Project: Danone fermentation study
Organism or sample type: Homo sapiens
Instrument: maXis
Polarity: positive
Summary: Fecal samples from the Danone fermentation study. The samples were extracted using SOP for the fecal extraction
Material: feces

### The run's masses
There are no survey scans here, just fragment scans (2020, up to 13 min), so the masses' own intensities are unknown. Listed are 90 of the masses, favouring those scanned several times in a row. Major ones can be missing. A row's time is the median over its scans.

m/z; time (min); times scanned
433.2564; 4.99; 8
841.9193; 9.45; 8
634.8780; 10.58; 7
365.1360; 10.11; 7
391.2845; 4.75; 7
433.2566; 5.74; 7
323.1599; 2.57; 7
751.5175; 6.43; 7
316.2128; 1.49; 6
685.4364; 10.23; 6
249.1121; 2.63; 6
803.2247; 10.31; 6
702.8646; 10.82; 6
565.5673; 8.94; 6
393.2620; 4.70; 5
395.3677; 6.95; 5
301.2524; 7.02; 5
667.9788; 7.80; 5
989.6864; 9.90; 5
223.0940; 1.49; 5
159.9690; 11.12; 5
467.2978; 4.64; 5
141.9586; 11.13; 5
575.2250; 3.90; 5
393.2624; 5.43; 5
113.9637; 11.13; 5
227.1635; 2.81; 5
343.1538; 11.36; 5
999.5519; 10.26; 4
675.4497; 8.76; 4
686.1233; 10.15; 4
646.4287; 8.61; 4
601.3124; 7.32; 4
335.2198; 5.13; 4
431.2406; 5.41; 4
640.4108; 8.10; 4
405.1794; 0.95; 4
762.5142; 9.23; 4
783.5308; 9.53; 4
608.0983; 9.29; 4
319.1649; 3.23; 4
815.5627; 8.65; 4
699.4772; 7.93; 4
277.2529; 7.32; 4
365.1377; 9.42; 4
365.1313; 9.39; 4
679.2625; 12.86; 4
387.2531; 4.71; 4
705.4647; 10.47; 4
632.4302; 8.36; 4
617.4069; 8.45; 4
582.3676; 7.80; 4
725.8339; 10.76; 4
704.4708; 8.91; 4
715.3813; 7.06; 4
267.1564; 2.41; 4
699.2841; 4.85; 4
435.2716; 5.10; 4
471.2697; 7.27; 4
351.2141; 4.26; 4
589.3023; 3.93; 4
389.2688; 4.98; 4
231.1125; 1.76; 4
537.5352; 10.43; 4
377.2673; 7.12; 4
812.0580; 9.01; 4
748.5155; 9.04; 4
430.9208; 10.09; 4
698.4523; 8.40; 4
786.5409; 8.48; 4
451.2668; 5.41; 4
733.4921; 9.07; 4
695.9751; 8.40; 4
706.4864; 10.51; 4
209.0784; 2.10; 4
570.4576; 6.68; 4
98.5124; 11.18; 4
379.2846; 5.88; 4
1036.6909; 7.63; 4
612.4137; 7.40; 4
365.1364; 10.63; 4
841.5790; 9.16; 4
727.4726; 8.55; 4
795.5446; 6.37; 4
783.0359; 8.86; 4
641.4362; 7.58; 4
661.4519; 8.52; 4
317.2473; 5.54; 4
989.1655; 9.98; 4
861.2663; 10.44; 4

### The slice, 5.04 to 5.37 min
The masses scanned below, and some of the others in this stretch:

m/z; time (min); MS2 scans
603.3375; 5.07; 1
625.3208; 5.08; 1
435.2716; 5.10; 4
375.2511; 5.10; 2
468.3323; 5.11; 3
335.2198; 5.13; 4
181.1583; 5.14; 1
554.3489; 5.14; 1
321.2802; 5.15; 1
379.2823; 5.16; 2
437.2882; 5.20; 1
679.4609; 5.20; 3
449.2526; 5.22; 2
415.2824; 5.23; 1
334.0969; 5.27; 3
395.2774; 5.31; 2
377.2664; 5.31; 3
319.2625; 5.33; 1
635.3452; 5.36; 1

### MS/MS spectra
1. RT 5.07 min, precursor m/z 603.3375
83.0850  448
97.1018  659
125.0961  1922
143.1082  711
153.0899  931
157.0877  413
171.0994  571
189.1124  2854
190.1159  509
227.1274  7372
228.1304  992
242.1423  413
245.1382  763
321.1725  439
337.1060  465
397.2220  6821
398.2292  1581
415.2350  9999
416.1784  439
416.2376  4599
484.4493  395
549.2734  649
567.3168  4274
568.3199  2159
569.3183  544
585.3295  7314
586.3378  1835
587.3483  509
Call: Composition C30H51O12+; not identified further. A better scan would help confirm this.

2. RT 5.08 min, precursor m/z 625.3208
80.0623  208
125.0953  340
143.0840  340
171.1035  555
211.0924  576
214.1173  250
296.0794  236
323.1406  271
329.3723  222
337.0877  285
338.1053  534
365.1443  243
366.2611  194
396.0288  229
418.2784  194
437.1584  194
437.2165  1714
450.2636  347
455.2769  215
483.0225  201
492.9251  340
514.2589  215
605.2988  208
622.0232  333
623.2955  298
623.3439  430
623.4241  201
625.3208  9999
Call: Tentative composition C30H50NaO12+. A better scan would help confirm this.

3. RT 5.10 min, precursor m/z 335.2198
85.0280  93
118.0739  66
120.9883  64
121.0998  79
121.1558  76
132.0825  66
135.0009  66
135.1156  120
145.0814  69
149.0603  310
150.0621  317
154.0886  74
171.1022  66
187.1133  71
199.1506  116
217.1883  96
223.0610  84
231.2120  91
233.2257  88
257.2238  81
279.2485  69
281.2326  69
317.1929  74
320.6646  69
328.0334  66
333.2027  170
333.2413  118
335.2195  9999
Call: Composition C18H32NaO4+; not identified further. A better scan would help confirm this.

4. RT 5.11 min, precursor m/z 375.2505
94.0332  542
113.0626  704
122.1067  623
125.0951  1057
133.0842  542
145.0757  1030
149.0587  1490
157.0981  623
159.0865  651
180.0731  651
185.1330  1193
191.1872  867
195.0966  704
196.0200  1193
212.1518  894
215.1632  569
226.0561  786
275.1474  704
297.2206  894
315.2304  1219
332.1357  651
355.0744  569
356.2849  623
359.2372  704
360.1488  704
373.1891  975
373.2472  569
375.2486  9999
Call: Composition C21H36NaO4+; not identified further. This ion alone may not settle the call.

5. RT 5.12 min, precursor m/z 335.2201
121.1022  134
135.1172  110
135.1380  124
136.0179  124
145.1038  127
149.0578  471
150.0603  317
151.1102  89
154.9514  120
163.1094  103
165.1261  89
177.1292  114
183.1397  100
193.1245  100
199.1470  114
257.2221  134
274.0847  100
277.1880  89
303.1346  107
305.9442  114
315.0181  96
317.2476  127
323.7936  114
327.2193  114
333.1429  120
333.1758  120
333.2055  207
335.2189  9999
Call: Composition C18H32NaO4+; not identified further. A better scan would help confirm this.

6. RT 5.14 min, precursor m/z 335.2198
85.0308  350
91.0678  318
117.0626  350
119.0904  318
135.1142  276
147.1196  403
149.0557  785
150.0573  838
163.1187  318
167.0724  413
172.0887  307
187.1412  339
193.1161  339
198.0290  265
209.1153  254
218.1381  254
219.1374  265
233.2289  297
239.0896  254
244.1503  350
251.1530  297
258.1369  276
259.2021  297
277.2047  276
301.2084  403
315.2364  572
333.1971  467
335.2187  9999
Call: Tentative composition C18H32NaO4+. A better scan would help confirm this.

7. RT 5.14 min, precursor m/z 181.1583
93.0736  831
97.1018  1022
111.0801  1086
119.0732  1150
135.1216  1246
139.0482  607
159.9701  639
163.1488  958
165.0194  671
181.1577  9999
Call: Tentative composition C12H21O+.

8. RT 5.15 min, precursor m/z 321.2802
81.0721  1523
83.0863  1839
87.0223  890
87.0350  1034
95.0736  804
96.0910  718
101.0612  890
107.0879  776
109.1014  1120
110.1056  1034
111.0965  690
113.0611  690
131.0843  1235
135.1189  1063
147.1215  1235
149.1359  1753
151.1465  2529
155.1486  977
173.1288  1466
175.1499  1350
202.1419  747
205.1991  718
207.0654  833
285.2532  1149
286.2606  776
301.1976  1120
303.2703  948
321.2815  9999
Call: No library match. No confident formula. Precursor loses H2O to 303.2703. Low-mass fragments fit 109.1014 C8H13+.

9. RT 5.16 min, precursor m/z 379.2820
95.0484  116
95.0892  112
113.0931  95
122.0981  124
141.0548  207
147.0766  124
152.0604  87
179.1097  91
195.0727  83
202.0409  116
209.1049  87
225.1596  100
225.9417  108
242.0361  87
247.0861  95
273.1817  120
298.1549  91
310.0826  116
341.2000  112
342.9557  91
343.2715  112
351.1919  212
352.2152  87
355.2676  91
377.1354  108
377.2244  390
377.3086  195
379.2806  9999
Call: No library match. No confident formula. Low-mass fragments fit 147.0766 C5H11N2O3+, 141.0548 C7H9O3+.

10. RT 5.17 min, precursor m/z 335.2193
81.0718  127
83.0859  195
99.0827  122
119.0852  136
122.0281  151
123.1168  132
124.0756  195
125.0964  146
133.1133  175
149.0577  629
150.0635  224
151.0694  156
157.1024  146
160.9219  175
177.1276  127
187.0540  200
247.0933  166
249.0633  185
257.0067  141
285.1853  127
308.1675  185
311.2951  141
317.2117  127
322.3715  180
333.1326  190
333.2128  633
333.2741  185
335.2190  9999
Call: Tentative composition C18H32NaO4+.

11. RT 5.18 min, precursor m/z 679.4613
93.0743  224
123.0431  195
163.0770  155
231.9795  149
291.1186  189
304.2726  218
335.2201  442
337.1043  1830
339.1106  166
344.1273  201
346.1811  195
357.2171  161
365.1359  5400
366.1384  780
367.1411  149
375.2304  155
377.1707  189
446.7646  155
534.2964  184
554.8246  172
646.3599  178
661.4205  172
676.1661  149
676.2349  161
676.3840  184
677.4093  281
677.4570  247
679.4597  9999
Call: Tentative composition C33H68NaO12+. This ion alone may not settle the call.

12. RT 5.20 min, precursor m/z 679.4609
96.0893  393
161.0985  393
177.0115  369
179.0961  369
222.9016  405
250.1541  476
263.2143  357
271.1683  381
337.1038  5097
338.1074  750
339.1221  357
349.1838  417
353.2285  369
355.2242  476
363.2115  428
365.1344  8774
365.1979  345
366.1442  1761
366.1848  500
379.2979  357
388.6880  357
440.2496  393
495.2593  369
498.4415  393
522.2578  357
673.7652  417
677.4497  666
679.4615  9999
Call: Tentative composition C33H68NaO12+. This ion alone may not settle the call.

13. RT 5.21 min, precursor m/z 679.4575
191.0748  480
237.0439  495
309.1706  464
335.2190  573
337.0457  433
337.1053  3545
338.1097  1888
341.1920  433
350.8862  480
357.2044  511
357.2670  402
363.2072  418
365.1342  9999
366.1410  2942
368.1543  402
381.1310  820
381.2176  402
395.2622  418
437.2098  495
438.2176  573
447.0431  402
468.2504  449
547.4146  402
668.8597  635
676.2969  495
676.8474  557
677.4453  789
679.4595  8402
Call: Tentative composition C33H68NaO12+. This ion alone may not settle the call.

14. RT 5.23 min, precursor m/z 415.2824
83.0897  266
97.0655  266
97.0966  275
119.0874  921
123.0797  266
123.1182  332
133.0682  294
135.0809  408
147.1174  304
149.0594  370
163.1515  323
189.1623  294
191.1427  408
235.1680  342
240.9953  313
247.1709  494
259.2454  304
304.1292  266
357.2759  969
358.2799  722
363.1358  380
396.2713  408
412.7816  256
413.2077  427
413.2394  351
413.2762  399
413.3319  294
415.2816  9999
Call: Ion C24H40NaO4+, likely [M+Na]+ of C24H40O4; structure open.

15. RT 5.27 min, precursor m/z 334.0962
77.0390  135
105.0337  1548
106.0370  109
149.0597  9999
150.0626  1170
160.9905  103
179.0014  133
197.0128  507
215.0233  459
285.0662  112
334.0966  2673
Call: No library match. No confident formula.

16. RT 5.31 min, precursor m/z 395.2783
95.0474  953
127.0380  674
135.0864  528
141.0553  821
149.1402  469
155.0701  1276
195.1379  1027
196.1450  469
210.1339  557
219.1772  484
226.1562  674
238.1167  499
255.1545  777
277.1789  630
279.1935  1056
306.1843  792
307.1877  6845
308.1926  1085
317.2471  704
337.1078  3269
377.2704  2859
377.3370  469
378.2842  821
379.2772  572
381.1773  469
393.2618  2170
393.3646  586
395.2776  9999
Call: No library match. No confident formula. Low-mass fragments fit 155.0701 C8H11O3+, 149.1402 C5H17N4O+.

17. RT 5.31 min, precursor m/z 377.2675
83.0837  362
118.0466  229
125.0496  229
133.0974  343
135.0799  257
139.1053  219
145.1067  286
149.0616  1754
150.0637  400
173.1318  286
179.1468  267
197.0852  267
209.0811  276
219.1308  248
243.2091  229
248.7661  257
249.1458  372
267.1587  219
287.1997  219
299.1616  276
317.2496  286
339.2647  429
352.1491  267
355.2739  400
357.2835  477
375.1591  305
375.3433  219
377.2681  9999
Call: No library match. No confident formula. Low-mass fragments fit 173.1318 C13H17+, 133.0974 C5H13N2O2+.

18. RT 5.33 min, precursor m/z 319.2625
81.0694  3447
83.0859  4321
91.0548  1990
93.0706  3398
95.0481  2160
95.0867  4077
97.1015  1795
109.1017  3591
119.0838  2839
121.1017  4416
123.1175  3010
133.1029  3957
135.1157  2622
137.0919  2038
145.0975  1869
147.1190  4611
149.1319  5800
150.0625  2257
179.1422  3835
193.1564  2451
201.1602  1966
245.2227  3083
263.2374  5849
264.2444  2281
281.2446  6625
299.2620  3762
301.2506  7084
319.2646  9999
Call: Composition C21H35O2+; not identified further.

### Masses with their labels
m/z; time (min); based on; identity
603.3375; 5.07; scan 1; probably C30H51O12+
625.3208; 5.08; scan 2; tentatively C30H50NaO12+
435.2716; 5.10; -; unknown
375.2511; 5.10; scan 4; probably C21H36NaO4+
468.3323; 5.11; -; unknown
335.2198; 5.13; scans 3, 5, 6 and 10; probably C18H32NaO4+
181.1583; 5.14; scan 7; tentatively C12H21O+
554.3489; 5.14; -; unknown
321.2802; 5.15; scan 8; unknown
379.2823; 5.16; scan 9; unknown
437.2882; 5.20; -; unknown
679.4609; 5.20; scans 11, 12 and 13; tentatively C33H68NaO12+
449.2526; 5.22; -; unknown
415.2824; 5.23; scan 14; probably C24H40O4 [M+Na]+
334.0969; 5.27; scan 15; unknown
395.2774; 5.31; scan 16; unknown
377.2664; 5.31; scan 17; unknown
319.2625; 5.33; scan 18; probably C21H35O2+
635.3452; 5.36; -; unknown